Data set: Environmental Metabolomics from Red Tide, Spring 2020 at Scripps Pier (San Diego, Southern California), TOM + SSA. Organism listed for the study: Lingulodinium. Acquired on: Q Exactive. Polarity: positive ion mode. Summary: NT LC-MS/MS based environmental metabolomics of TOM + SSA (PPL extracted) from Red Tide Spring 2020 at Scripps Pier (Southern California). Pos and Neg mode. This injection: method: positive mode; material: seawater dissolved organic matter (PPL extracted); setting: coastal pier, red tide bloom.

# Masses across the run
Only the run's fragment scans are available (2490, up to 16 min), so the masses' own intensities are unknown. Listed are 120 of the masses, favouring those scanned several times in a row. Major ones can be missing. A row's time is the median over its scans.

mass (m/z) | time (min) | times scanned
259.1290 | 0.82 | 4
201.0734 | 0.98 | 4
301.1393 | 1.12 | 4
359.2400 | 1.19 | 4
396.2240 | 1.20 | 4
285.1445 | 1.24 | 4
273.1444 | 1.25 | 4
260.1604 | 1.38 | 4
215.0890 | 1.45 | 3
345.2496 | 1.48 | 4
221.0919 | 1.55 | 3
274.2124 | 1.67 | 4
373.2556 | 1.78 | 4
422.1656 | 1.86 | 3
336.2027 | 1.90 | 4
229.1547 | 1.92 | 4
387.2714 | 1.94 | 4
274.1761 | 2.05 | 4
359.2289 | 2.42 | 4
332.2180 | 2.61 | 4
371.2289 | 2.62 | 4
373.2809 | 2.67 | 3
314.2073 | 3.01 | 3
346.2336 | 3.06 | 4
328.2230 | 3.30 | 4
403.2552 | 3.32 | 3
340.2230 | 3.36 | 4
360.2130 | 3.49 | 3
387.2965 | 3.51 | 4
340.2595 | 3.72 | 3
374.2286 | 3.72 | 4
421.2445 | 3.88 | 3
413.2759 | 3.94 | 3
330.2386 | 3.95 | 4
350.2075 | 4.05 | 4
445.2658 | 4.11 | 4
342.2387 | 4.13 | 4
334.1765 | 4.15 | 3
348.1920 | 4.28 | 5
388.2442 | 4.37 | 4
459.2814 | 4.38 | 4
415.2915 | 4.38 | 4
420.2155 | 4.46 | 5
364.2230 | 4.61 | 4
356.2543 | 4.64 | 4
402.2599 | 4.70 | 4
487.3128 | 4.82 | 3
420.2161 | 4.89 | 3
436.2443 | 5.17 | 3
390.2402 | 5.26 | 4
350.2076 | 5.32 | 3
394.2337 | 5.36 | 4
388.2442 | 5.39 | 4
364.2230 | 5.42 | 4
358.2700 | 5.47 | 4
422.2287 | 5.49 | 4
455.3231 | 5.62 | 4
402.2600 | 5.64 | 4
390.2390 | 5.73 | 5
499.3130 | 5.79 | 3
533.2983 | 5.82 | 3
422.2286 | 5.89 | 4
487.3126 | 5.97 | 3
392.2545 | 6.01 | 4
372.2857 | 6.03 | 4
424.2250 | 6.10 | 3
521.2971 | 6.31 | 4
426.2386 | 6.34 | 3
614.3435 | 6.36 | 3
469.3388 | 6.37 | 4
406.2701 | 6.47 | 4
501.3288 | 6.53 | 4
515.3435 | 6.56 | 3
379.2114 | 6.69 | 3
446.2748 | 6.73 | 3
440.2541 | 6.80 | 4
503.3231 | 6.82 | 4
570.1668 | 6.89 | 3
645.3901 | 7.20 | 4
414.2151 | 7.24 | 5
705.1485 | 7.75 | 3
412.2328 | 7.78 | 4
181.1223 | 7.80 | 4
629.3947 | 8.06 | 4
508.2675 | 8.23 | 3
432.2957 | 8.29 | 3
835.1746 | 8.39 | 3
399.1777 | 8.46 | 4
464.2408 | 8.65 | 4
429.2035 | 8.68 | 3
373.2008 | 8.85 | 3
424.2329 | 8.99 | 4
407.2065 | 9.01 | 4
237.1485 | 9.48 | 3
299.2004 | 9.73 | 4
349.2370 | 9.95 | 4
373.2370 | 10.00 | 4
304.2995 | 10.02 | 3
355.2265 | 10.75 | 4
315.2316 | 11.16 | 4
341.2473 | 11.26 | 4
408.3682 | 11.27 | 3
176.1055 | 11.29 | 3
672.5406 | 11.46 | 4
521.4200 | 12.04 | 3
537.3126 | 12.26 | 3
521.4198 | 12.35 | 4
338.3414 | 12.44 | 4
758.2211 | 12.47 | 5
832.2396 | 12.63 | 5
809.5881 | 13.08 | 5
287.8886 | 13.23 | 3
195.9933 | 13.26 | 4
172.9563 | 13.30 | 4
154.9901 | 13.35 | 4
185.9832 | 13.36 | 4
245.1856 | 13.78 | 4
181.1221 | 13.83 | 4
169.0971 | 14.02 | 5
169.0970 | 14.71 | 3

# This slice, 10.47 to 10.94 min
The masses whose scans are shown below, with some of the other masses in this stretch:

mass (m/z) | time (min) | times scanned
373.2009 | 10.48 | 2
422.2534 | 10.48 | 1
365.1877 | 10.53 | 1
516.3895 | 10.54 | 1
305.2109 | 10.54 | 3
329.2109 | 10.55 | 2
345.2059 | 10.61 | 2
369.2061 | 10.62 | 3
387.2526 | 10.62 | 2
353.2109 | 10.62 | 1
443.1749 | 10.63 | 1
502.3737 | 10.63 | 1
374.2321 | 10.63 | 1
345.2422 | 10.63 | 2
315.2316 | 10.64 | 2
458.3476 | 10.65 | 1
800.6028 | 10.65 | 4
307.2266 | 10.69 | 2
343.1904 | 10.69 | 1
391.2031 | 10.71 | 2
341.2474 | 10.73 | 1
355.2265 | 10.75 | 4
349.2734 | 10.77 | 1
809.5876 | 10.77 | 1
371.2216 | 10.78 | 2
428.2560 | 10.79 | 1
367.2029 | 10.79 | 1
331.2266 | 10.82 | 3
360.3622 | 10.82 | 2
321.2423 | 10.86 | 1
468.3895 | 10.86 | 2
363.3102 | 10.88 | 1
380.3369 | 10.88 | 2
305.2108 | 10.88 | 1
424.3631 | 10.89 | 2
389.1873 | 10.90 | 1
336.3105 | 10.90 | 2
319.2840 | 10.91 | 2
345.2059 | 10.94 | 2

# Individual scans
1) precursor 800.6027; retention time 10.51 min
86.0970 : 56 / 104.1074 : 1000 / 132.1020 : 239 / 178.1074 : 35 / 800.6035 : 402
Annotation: Tentative composition C48H82NO8+.
Annotated peaks:
- 86.0970 = C5H12N+
- 104.1074 = C5H14NO+
- 132.1020 = C6H14NO2+
- 800.6035 = C48H82NO8+ precursor

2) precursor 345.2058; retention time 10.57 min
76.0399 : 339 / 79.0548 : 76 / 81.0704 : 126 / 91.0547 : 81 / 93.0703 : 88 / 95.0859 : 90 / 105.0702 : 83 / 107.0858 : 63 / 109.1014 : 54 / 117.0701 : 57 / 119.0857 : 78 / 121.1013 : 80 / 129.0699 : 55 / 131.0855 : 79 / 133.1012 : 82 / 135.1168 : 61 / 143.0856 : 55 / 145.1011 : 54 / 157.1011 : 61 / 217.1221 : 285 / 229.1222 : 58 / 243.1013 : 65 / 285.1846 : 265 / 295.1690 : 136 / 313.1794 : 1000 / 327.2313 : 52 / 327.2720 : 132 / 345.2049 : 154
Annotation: Ion formula C21H29O4+; adduct and structure open.

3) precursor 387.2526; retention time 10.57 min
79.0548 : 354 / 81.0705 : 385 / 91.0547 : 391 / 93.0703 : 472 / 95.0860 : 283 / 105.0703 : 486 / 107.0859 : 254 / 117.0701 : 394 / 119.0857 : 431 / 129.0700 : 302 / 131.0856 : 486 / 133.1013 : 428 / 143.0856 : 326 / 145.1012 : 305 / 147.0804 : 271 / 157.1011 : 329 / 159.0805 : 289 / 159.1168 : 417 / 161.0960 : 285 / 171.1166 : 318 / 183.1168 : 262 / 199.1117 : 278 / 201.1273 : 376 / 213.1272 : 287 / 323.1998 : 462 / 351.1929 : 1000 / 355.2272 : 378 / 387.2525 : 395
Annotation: Ion formula C24H35O4+; adduct and structure open. (p = 0.99).
Annotated peaks:
- 79.0548 = C6H7+
- 81.0705 = C6H9+
- 91.0547 = C7H7+
- 93.0703 = C7H9+
- 95.0860 = C7H11+
- 105.0703 = C8H9+
- 107.0859 = C8H11+
- 117.0701 = C9H9+
- 119.0857 = C9H11+
- 129.0700 = C10H9+
- 131.0856 = C10H11+
- 133.1013 = C10H13+
- 143.0856 = C11H11+
- 145.1012 = C11H13+
- 147.0804 = C10H11O+
- 157.1011 = C12H13+
- 159.0805 = C11H11O+
- 159.1168 = C12H15+
- 161.0960 = C11H13O+
- 171.1166 = C13H15+
- 183.1168 = C14H15+
- 199.1117 = C14H15O+ (loss of C10H20O3)
- 201.1273 = C14H17O+ (loss of C10H18O3)
- 213.1272 = C15H17O+ (loss of C9H18O3)
- 355.2272 = C23H31O3+ (loss of CH4O)
- 387.2525 = C24H35O4+ precursor

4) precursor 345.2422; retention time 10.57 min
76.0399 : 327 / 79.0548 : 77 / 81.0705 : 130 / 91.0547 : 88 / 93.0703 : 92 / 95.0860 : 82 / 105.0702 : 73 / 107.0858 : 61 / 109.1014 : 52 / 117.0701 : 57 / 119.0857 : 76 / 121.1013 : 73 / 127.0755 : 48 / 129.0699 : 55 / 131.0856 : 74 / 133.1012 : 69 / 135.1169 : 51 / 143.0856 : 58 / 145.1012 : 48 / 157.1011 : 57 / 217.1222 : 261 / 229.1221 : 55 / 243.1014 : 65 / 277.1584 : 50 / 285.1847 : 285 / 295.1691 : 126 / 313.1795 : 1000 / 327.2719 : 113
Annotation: Ion formula C22H33O3+; adduct and structure open. Much of the strong signal is not assigned to this ion.

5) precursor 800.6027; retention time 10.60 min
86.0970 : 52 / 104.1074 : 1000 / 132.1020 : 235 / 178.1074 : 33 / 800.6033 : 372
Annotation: Tentative composition C48H82NO8+.
Annotated peaks:
- 86.0970 = C5H12N+
- 104.1074 = C5H14NO+
- 132.1020 = C6H14NO2+
- 800.6033 = C48H82NO8+ precursor

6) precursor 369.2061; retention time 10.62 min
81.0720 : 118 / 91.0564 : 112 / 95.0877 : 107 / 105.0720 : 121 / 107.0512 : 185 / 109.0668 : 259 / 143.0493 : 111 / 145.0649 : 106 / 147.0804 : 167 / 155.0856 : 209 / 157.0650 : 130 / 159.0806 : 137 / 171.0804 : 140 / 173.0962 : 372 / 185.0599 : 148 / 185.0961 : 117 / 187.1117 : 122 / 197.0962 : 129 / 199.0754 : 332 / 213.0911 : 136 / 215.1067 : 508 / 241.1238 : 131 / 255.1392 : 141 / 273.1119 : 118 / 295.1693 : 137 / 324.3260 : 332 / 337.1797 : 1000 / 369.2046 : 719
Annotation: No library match. Candidate ion formulas, none certain: C23H29O4+ 0.69. If C23H29O4+: fragment formulas: 337.1797 C22H25O3+, 295.1693 C20H23O2+, 273.1119 C16H17O4+, 255.1392 C17H19O2+, 215.1067 C14H15O2+, 213.0911 C14H13O2+, 199.0754 C13H11O2+, 197.0962 C14H13O+, 187.1117 C13H15O+, 185.0961 C13H13O+, 185.0599 C12H9O2+, 173.0962 C12H13O+, 171.0804 C12H11O+, 159.0806 C11H11O+, 157.0650 C11H9O+, 155.0856 C12H11+, 147.0804 C10H11O+, 145.0649 C10H9O+, 143.0493 C10H7O+. Losses from the precursor: CH4O to 337.1797.

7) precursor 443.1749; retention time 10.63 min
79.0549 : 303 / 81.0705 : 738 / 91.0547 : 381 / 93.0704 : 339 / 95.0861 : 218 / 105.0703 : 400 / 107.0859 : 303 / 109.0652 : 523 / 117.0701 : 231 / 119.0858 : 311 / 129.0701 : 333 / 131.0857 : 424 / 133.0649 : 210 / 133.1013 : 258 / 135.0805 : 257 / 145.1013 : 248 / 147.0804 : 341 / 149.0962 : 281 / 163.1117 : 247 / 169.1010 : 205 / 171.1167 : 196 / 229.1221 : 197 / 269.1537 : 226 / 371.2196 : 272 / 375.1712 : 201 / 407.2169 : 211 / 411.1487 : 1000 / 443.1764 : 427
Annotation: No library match. Candidate ion formulas, none certain: C22H27N4O4S+ 0.19. Losses from the precursor: CH4O to 411.1487. By mass alone: 171.1167 C13H15+, 163.1117 C11H15O+, 149.0962 C10H13O+, 147.0804 C10H11O+, 145.1013 C11H13+, 135.0805 C9H11O+, 133.1013 C10H13+, 131.0857 C10H11+, 129.0701 C10H9+, 119.0858 C9H11+, 117.0701 C9H9+, 109.0652 C7H9O+, 107.0859 C8H11+, 105.0703 C8H9+, 95.0861 C7H11+, 93.0704 C7H9+, 91.0547 C7H7+, 81.0705 C6H9+, 79.0549 C6H7+. Often a marker: 91.0547 (benzyl or tropylium); isomers are possible.

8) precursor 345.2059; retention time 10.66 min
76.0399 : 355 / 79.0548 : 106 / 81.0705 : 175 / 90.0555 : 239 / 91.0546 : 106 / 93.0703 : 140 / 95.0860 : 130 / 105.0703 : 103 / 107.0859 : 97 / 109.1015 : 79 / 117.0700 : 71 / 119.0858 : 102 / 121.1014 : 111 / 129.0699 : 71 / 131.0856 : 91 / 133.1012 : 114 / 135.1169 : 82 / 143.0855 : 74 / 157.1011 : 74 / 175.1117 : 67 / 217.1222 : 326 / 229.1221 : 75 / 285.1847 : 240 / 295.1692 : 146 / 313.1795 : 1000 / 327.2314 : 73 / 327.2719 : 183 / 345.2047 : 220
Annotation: Ion formula C21H29O4+; adduct and structure open. (p = 1.00).
Annotated peaks:
- 79.0548 = C6H7+
- 81.0705 = C6H9+
- 91.0546 = C7H7+
- 93.0703 = C7H9+
- 95.0860 = C7H11+
- 105.0703 = C8H9+
- 107.0859 = C8H11+
- 109.1015 = C8H13+
- 117.0700 = C9H9+
- 119.0858 = C9H11+
- 121.1014 = C9H13+
- 129.0699 = C10H9+
- 131.0856 = C10H11+
- 133.1012 = C10H13+
- 135.1169 = C10H15+
- 143.0855 = C11H11+
- 157.1011 = C12H13+ (loss of C9H16O4)
- 175.1117 = C12H15O+ (loss of C9H14O3)
- 217.1222 = C14H17O2+ (loss of C7H12O2)
- 229.1221 = C15H17O2+ (loss of C6H12O2)
- 285.1847 = C19H25O2+ (loss of C2H4O2)
- 295.1692 = C20H23O2+
- 313.1795 = C20H25O3+ (loss of CH4O)
- 345.2047 = C21H29O4+ precursor

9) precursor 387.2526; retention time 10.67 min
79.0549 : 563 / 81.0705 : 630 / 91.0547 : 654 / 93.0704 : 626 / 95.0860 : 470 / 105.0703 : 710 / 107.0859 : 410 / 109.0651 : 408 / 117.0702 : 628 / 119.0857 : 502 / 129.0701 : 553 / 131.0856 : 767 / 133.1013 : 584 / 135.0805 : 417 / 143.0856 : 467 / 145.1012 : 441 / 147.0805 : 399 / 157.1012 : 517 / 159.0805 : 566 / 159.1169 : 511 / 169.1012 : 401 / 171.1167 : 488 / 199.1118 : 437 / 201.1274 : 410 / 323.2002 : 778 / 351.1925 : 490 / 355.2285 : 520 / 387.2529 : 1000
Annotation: Ion formula C24H35O4+; adduct and structure open. (p = 1.00).
Annotated peaks:
- 79.0549 = C6H7+
- 81.0705 = C6H9+
- 91.0547 = C7H7+
- 93.0704 = C7H9+
- 95.0860 = C7H11+
- 105.0703 = C8H9+
- 107.0859 = C8H11+
- 109.0651 = C7H9O+
- 117.0702 = C9H9+
- 119.0857 = C9H11+
- 129.0701 = C10H9+
- 131.0856 = C10H11+
- 133.1013 = C10H13+
- 135.0805 = C9H11O+
- 143.0856 = C11H11+
- 145.1012 = C11H13+
- 147.0805 = C10H11O+
- 157.1012 = C12H13+
- 159.0805 = C11H11O+
- 159.1169 = C12H15+
- 169.1012 = C13H13+
- 171.1167 = C13H15+
- 199.1118 = C14H15O+ (loss of C10H20O3)
- 201.1274 = C14H17O+ (loss of C10H18O3)
- 323.2002 = C22H27O2+
- 355.2285 = C23H31O3+ (loss of CH4O)
- 387.2529 = C24H35O4+ precursor

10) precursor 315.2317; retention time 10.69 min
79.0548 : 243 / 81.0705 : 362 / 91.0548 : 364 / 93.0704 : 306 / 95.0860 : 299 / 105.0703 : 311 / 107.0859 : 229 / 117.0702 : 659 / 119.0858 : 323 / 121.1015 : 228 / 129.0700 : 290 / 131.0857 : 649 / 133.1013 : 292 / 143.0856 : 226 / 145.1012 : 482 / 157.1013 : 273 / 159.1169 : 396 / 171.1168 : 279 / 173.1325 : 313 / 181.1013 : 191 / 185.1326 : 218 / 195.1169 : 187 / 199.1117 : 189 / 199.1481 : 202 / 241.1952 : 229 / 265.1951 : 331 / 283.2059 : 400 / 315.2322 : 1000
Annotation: Tentatively the lipid FA 20:5;O methyl ester (C21H32O3, [M+H-H2O]+). (p = 0.84).
Annotated peaks:
- 79.0548 = C6H7+
- 81.0705 = C6H9+
- 91.0548 = C7H7+
- 93.0704 = C7H9+
- 95.0860 = C7H11+
- 105.0703 = C8H9+
- 107.0859 = C8H11+
- 117.0702 = C9H9+ (loss of C12H22O2)
- 119.0858 = C9H11+ (loss of C12H20O2)
- 121.1015 = C9H13+ (loss of C12H18O2)
- 129.0700 = C10H9+ (loss of C11H22O2)
- 131.0857 = C10H11+ (loss of C11H20O2)
- 133.1013 = C10H13+ (loss of C11H18O2)
- 143.0856 = C11H11+ (loss of C10H20O2)
- 145.1012 = C11H13+ (loss of C10H18O2)
- 157.1013 = C12H13+ (loss of C9H18O2)
- 159.1169 = C12H15+ (loss of C9H16O2)
- 171.1168 = C13H15+ (loss of C8H16O2)
- 173.1325 = C13H17+ (loss of C8H14O2)
- 185.1326 = C14H17+ (loss of C7H14O2)
- 199.1117 = C14H15O+ (loss of C7H16O)
- 199.1481 = C15H19+ (loss of C6H12O2)
- 241.1952 = C18H25+ (loss of C3H6O2)
- 265.1951 = C20H25+
- 283.2059 = C20H27O+ (loss of CH4O)
- 315.2322 = C21H31O2+ precursor

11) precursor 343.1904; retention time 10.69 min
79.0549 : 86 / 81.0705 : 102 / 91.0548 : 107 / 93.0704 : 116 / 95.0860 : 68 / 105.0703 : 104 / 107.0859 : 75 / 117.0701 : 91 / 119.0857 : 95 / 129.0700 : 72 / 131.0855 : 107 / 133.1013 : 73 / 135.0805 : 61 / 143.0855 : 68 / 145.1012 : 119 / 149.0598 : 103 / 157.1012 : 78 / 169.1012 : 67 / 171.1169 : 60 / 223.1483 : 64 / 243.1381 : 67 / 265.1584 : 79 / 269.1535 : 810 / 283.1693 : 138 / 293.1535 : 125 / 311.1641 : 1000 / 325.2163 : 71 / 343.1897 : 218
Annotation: Ion formula C21H27O4+; adduct and structure open. (p = 1.00).
Annotated peaks:
- 79.0549 = C6H7+
- 81.0705 = C6H9+
- 91.0548 = C7H7+
- 93.0704 = C7H9+
- 95.0860 = C7H11+
- 105.0703 = C8H9+
- 107.0859 = C8H11+
- 117.0701 = C9H9+
- 119.0857 = C9H11+
- 129.0700 = C10H9+
- 131.0855 = C10H11+
- 133.1013 = C10H13+
- 135.0805 = C9H11O+
- 143.0855 = C11H11+
- 145.1012 = C11H13+ (loss of C10H14O4)
- 149.0598 = C9H9O2+ (loss of C12H18O2)
- 157.1012 = C12H13+ (loss of C9H14O4)
- 169.1012 = C13H13+ (loss of C8H14O4)
- 171.1169 = C13H15+ (loss of C8H12O4)
- 223.1483 = C17H19+ (loss of C4H8O4)
- 243.1381 = C16H19O2+ (loss of C5H8O2)
- 265.1584 = C19H21O+ (loss of C2H6O3)
- 269.1535 = C18H21O2+ (loss of C3H6O2)
- 283.1693 = C19H23O2+ (loss of C2H4O2)
- 293.1535 = C20H21O2+
- 311.1641 = C20H23O3+ (loss of CH4O)
- 343.1897 = C21H27O4+ precursor

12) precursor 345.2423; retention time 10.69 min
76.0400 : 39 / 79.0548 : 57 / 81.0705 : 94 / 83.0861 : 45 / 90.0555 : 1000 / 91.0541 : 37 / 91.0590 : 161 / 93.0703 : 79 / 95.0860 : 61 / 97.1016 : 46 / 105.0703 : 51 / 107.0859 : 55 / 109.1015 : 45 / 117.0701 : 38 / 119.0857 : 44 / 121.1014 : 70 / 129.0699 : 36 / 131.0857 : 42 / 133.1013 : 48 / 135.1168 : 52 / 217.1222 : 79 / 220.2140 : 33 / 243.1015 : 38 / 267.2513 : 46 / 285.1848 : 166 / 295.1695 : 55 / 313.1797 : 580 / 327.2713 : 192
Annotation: Tentative composition C22H33O3+. Much of the strong signal is not assigned to this ion.

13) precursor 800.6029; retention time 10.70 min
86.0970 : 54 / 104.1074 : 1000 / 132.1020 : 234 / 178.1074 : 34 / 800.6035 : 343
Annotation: Tentative composition C48H82NO8+.
Annotated peaks:
- 86.0970 = C5H12N+
- 104.1074 = C5H14NO+
- 132.1020 = C6H14NO2+
- 800.6035 = C48H82NO8+ precursor

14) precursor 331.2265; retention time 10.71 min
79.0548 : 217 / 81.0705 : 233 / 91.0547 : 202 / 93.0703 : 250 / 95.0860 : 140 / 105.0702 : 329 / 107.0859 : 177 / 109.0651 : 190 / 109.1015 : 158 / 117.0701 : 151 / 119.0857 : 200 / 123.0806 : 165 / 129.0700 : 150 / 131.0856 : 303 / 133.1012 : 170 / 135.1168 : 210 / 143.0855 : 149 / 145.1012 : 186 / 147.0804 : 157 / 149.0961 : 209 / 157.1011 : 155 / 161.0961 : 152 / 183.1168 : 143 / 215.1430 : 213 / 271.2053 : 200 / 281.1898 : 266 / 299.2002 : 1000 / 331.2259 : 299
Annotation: Ion formula C21H31O3+; adduct and structure open. (p = 1.00).
Annotated peaks:
- 79.0548 = C6H7+
- 81.0705 = C6H9+
- 91.0547 = C7H7+
- 93.0703 = C7H9+
- 95.0860 = C7H11+
- 105.0702 = C8H9+
- 107.0859 = C8H11+
- 109.0651 = C7H9O+
- 109.1015 = C8H13+
- 117.0701 = C9H9+
- 119.0857 = C9H11+
- 123.0806 = C8H11O+
- 129.0700 = C10H9+
- 131.0856 = C10H11+
- 133.1012 = C10H13+ (loss of C11H18O3)
- 135.1168 = C10H15+ (loss of C11H16O3)
- 143.0855 = C11H11+ (loss of C10H20O3)
- 145.1012 = C11H13+ (loss of C10H18O3)
- 147.0804 = C10H11O+ (loss of C11H20O2)
- 149.0961 = C10H13O+ (loss of C11H18O2)
- 157.1011 = C12H13+ (loss of C9H18O3)
- 161.0961 = C11H13O+ (loss of C10H18O2)
- 183.1168 = C14H15+ (loss of C7H16O3)
- 215.1430 = C15H19O+ (loss of C6H12O2)
- 271.2053 = C19H27O+ (loss of C2H4O2)
- 281.1898 = C20H25O+
- 299.2002 = C20H27O2+ (loss of CH4O)
- 331.2259 = C21H31O3+ precursor

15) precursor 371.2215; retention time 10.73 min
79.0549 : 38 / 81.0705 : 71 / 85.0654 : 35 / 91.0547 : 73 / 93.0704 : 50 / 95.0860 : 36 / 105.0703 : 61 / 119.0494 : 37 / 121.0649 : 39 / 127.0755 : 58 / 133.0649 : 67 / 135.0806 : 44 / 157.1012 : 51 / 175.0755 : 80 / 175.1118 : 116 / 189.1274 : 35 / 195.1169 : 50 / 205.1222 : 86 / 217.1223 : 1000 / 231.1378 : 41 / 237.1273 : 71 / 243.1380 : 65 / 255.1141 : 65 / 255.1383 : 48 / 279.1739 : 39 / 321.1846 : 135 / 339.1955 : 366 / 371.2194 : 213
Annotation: Ion formula C23H31O4+; adduct and structure open. (p = 1.00).
Annotated peaks:
- 81.0705 = C6H9+
- 91.0547 = C7H7+
- 93.0704 = C7H9+
- 105.0703 = C8H9+
- 127.0755 = C7H11O2+
- 133.0649 = C9H9O+
- 135.0806 = C9H11O+
- 157.1012 = C12H13+
- 175.0755 = C11H11O2+ (loss of C12H20O2)
- 175.1118 = C12H15O+ (loss of C11H16O3)
- 195.1169 = C15H15+ (loss of C8H16O4)
- 205.1222 = C13H17O2+ (loss of C10H14O2)
- 217.1223 = C14H17O2+ (loss of C9H14O2)
- 231.1378 = C15H19O2+ (loss of C8H12O2)
- 237.1273 = C17H17O+ (loss of C6H14O3)
- 243.1380 = C16H19O2+ (loss of C7H12O2)
- 255.1383 = C17H19O2+ (loss of C6H12O2)
- 321.1846 = C22H25O2+
- 339.1955 = C22H27O3+ (loss of CH4O)
- 371.2194 = C23H31O4+ precursor

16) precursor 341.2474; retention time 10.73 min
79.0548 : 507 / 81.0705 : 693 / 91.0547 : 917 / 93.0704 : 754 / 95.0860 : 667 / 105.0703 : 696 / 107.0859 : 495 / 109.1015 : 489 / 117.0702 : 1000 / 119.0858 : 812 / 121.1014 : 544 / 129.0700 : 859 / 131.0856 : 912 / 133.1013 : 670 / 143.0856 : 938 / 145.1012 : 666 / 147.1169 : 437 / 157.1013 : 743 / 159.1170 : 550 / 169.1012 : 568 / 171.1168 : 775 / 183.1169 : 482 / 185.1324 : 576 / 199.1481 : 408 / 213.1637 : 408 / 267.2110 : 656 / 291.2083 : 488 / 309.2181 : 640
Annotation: Tentatively the lipid FA 22:6;O methyl ester (C23H34O3, [M+H-H2O]+). (p = 0.57).
Annotated peaks:
- 79.0548 = C6H7+
- 81.0705 = C6H9+
- 91.0547 = C7H7+
- 93.0704 = C7H9+
- 95.0860 = C7H11+
- 105.0703 = C8H9+
- 107.0859 = C8H11+
- 109.1015 = C8H13+
- 117.0702 = C9H9+
- 119.0858 = C9H11+
- 121.1014 = C9H13+
- 129.0700 = C10H9+
- 131.0856 = C10H11+
- 133.1013 = C10H13+
- 143.0856 = C11H11+ (loss of C12H22O2)
- 145.1012 = C11H13+ (loss of C12H20O2)
- 147.1169 = C11H15+ (loss of C12H18O2)
- 157.1013 = C12H13+ (loss of C11H20O2)
- 159.1170 = C12H15+ (loss of C11H18O2)
- 169.1012 = C13H13+ (loss of C10H20O2)
- 171.1168 = C13H15+ (loss of C10H18O2)
- 183.1169 = C14H15+ (loss of C9H18O2)
- 185.1324 = C14H17+ (loss of C9H16O2)
- 199.1481 = C15H19+ (loss of C8H14O2)
- 213.1637 = C16H21+ (loss of C7H12O2)
- 267.2110 = C20H27+ (loss of C3H6O2)

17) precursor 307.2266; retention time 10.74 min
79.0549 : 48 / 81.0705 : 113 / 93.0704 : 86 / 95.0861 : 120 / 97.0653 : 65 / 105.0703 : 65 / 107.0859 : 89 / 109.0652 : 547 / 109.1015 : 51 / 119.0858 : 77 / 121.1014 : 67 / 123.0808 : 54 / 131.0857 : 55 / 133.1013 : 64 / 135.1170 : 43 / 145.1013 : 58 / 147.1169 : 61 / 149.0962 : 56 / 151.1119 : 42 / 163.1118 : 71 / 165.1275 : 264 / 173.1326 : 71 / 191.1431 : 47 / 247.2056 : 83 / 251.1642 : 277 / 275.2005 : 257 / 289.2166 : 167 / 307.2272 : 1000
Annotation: Ion formula C19H31O3+; adduct and structure open. (p = 1.00).
Annotated peaks:
- 79.0549 = C6H7+
- 81.0705 = C6H9+
- 93.0704 = C7H9+
- 95.0861 = C7H11+
- 97.0653 = C6H9O+
- 105.0703 = C8H9+
- 107.0859 = C8H11+
- 109.0652 = C7H9O+ (loss of C12H22O2)
- 109.1015 = C8H13+ (loss of C11H18O3)
- 119.0858 = C9H11+ (loss of C10H20O3)
- 121.1014 = C9H13+ (loss of C10H18O3)
- 123.0808 = C8H11O+ (loss of C11H20O2)
- 131.0857 = C10H11+ (loss of C9H20O3)
- 133.1013 = C10H13+ (loss of C9H18O3)
- 135.1170 = C10H15+ (loss of C9H16O3)
- 145.1013 = C11H13+ (loss of C8H18O3)
- 147.1169 = C11H15+ (loss of C8H16O3)
- 149.0962 = C10H13O+ (loss of C9H18O2)
- 151.1119 = C10H15O+ (loss of C9H16O2)
- 163.1118 = C11H15O+ (loss of C8H16O2)
- 165.1275 = C11H17O+ (loss of C8H14O2)
- 173.1326 = C13H17+ (loss of C6H14O3)
- 191.1431 = C13H19O+ (loss of C6H12O2)
- 247.2056 = C17H27O+ (loss of C2H4O2)
- 251.1642 = C15H23O3+ (loss of C4H8)
- 275.2005 = C18H27O2+ (loss of CH4O)
- 289.2166 = C19H29O2+ (loss of H2O)
- 307.2272 = C19H31O3+ precursor

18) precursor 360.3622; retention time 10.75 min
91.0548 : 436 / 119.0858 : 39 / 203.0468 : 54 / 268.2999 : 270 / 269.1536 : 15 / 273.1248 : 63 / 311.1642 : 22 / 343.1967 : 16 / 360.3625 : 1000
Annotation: Cetalkonium, CCCCCCCCCCCCCCCC[N+](C)(C)Cc1ccccc1 or a close isomer (C25H46N, [M]+). (p = 0.94). Likely class: Benzene and substituted derivatives.
Annotated peaks:
- 91.0548 = C7H7+
- 119.0858 = C9H11+
- 268.2999 = C18H38N+ (loss of C7H8)
- 360.3625 = C25H46N+ precursor

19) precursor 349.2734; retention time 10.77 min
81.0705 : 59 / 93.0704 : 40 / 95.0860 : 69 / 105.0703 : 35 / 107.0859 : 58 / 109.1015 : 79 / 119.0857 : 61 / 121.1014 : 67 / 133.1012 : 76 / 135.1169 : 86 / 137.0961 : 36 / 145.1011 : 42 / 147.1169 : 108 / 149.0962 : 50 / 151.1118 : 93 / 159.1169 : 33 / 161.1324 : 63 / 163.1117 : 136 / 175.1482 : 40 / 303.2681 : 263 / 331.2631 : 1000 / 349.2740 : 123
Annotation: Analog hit: FA 18:2;O3 | [M+H-2H2O]+ | delta +56.0626 | +C4H8. Ion formula C22H37O3+. Suggests C4H8 more (longer chain). Treat the relationship as a lead only.
Annotated peaks:
- 81.0705 = C6H9+
- 93.0704 = C7H9+
- 95.0860 = C7H11+
- 105.0703 = C8H9+
- 107.0859 = C8H11+
- 109.1015 = C8H13+
- 119.0857 = C9H11+
- 121.1014 = C9H13+
- 133.1012 = C10H13+
- 135.1169 = C10H15+
- 137.0961 = C9H13O+
- 145.1011 = C11H13+
- 147.1169 = C11H15+
- 149.0962 = C10H13O+
- 151.1118 = C10H15O+ (loss of C12H22O2)
- 159.1169 = C12H15+ (loss of C10H22O3)
- 161.1324 = C12H17+ (loss of C10H20O3)
- 163.1117 = C11H15O+ (loss of C11H22O2)
- 175.1482 = C13H19+ (loss of C9H18O3)
- 303.2681 = C21H35O+ (loss of CH2O2)
- 331.2631 = C22H35O2+ (loss of H2O)
- 349.2740 = C22H37O3+ precursor

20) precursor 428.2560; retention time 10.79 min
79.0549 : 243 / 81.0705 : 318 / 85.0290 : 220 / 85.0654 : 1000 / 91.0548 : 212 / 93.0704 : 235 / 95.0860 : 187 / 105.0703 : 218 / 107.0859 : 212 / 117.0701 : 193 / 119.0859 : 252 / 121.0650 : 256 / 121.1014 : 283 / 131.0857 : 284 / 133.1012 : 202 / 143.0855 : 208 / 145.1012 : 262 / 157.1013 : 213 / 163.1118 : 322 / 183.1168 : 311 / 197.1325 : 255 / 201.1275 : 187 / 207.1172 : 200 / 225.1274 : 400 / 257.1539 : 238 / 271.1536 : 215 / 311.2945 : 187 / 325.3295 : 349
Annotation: Tentative composition C22H39NO5P+. (p = 0.58).
Annotated peaks:
- 79.0549 = C6H7+
- 81.0705 = C6H9+
- 85.0290 = C4H5O2+
- 85.0654 = C5H9O+
- 91.0548 = C7H7+
- 93.0704 = C7H9+
- 95.0860 = C7H11+
- 105.0703 = C8H9+
- 107.0859 = C8H11+
- 117.0701 = C9H9+
- 119.0859 = C9H11+
- 121.0650 = C8H9O+
- 121.1014 = C9H13+
- 131.0857 = C10H11+
- 133.1012 = C10H13+
- 143.0855 = C11H11+
- 145.1012 = C11H13+
- 157.1013 = C12H13+
- 163.1118 = C11H15O+
- 183.1168 = C14H15+
- 197.1325 = C15H17+
- 201.1275 = C14H17O+
- 207.1172 = C16H15+
- 225.1274 = C16H17O+
- 311.2945 = C20H39O2+ (loss of C2NO3P)

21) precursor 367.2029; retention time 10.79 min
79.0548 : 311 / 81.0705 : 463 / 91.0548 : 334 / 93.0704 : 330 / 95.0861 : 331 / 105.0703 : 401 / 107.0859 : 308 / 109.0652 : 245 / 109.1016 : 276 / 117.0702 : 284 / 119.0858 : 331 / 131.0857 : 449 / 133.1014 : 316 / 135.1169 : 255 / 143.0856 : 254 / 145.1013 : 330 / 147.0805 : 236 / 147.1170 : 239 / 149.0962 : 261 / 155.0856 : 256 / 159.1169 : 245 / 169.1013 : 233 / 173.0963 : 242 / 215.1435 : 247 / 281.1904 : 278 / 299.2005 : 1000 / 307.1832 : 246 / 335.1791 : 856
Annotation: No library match. No confident formula. Losses from the precursor: C2H4O2 to 307.1832. By mass alone: 169.1013 C13H13+, 159.1169 C12H15+, 155.0856 C12H11+, 149.0962 C10H13O+, 147.1170 C11H15+, 145.1013 C11H13+, 143.0856 C11H11+, 135.1169 C10H15+, 133.1014 C10H13+, 131.0857 C10H11+, 119.0858 C9H11+, 117.0702 C9H9+, 109.1016 C8H13+, 109.0652 C7H9O+, 107.0859 C8H11+, 105.0703 C8H9+, 95.0861 C7H11+, 93.0704 C7H9+, 91.0548 C7H7+, 81.0705 C6H9+, 79.0548 C6H7+. Often a marker: 91.0548 (benzyl or tropylium); isomers are possible.

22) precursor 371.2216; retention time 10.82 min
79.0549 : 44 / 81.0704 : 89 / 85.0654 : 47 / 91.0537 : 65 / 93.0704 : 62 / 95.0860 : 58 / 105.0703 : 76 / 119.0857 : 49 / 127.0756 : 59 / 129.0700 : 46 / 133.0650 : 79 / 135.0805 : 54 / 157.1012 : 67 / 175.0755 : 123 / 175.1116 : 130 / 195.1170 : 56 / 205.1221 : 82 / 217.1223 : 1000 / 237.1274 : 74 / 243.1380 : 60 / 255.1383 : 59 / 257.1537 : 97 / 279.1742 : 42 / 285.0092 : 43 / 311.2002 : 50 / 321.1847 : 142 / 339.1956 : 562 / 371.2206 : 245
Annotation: Ion formula C23H31O4+; adduct and structure open. (p = 1.00).
Annotated peaks:
- 79.0549 = C6H7+
- 81.0704 = C6H9+
- 85.0654 = C5H9O+
- 91.0537 = C7H7+
- 93.0704 = C7H9+
- 95.0860 = C7H11+
- 105.0703 = C8H9+
- 119.0857 = C9H11+
- 127.0756 = C7H11O2+
- 129.0700 = C10H9+
- 133.0650 = C9H9O+
- 135.0805 = C9H11O+
- 157.1012 = C12H13+
- 175.0755 = C11H11O2+ (loss of C12H20O2)
- 175.1116 = C12H15O+ (loss of C11H16O3)
- 195.1170 = C15H15+ (loss of C8H16O4)
- 205.1221 = C13H17O2+ (loss of C10H14O2)
- 217.1223 = C14H17O2+ (loss of C9H14O2)
- 237.1274 = C17H17O+ (loss of C6H14O3)
- 243.1380 = C16H19O2+ (loss of C7H12O2)
- 255.1383 = C17H19O2+ (loss of C6H12O2)
- 257.1537 = C17H21O2+ (loss of C6H10O2)
- 279.1742 = C20H23O+ (loss of C3H8O3)
- 321.1847 = C22H25O2+
- 339.1956 = C22H27O3+ (loss of CH4O)
- 371.2206 = C23H31O4+ precursor

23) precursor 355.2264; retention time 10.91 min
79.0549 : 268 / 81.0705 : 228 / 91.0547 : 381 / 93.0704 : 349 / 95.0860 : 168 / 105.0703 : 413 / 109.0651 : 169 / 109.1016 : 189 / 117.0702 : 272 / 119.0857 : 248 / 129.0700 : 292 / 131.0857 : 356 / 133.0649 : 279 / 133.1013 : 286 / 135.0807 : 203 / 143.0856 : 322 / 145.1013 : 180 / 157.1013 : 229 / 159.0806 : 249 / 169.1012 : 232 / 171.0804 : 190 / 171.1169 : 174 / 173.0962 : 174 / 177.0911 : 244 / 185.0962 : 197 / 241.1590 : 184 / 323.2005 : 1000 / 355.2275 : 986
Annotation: Ion formula C23H31O3+; adduct and structure open. (p = 1.00).
Annotated peaks:
- 79.0549 = C6H7+
- 81.0705 = C6H9+
- 91.0547 = C7H7+
- 93.0704 = C7H9+
- 95.0860 = C7H11+
- 105.0703 = C8H9+
- 109.0651 = C7H9O+
- 109.1016 = C8H13+
- 117.0702 = C9H9+
- 119.0857 = C9H11+
- 129.0700 = C10H9+
- 131.0857 = C10H11+
- 133.0649 = C9H9O+
- 133.1013 = C10H13+
- 135.0807 = C9H11O+
- 143.0856 = C11H11+
- 145.1013 = C11H13+
- 157.1013 = C12H13+ (loss of C11H18O3)
- 159.0806 = C11H11O+ (loss of C12H20O2)
- 169.1012 = C13H13+ (loss of C10H18O3)
- 171.0804 = C12H11O+ (loss of C11H20O2)
- 171.1169 = C13H15+ (loss of C10H16O3)
- 173.0962 = C12H13O+ (loss of C11H18O2)
- 177.0911 = C11H13O2+ (loss of C12H18O)
- 185.0962 = C13H13O+ (loss of C10H18O2)
- 241.1590 = C17H21O+ (loss of C6H10O2)
- 323.2005 = C22H27O2+ (loss of CH4O)
- 355.2275 = C23H31O3+ precursor

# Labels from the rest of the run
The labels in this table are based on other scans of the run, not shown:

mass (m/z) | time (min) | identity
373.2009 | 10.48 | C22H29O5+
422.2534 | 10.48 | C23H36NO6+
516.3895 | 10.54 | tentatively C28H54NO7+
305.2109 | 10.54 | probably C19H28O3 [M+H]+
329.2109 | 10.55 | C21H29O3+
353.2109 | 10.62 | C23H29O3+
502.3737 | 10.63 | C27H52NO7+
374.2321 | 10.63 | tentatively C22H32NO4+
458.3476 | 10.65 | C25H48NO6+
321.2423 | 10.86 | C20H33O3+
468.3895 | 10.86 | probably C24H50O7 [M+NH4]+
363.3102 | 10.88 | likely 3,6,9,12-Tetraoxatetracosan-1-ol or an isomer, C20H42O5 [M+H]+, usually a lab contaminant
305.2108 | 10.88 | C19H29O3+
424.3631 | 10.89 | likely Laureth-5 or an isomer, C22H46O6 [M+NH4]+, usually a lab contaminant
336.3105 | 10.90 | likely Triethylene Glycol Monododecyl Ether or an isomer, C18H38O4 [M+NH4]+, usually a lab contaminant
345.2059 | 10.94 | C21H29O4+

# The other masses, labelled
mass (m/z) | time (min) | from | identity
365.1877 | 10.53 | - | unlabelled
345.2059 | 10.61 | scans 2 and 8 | probably C21H29O4+
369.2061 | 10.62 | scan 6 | unlabelled
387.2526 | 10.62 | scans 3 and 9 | C24H35O4+
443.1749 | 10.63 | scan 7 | unlabelled
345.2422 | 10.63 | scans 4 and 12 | probably C22H33O3+ (the spectrum may be mixed)
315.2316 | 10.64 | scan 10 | tentatively FA 20:5;O methyl ester, C21H32O3 [M+H-H2O]+
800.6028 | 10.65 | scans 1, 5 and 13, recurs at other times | tentatively C48H82NO8+ (perhaps background, or a peak's tail)
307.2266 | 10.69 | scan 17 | C19H31O3+
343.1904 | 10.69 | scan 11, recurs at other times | C21H27O4+ (perhaps background, or a peak's tail)
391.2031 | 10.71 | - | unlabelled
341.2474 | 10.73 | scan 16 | tentatively FA 22:6;O methyl ester, C23H34O3 [M+H-H2O]+
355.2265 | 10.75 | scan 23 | C23H31O3+
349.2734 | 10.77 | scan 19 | C22H37O3+
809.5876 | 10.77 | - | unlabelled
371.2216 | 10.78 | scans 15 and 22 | C23H31O4+
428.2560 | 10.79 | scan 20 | tentatively C22H39NO5P+
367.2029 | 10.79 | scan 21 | unlabelled
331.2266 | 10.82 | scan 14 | C21H31O3+
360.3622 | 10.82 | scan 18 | Cetalkonium or an isomer, C25H46N [M]+, usually a lab contaminant
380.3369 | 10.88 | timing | probably [M+NH4]+ of the molecule that gives 363.3102 (likely 3,6,9,12-Tetraoxatetracosan-1-ol or an isomer), usually a lab contaminant
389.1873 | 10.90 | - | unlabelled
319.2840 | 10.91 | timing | probably [M+H]+ of the molecule that gives 336.3105 (likely Triethylene Glycol Monododecyl Ether or an isomer), usually a lab contaminant

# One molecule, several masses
- At 10.88 min, 2 masses probably come from one molecule, likely 3,6,9,12-Tetraoxatetracosan-1-ol or an isomer (C20H42O5), usually a lab contaminant: 363.3102 [M+H]+ and 380.3369 [M+NH4]+.
- At 10.90 min, 2 masses probably come from one molecule, likely Triethylene Glycol Monododecyl Ether or an isomer (C18H38O4), usually a lab contaminant: 336.3105 [M+NH4]+ and 319.2840 [M+H]+.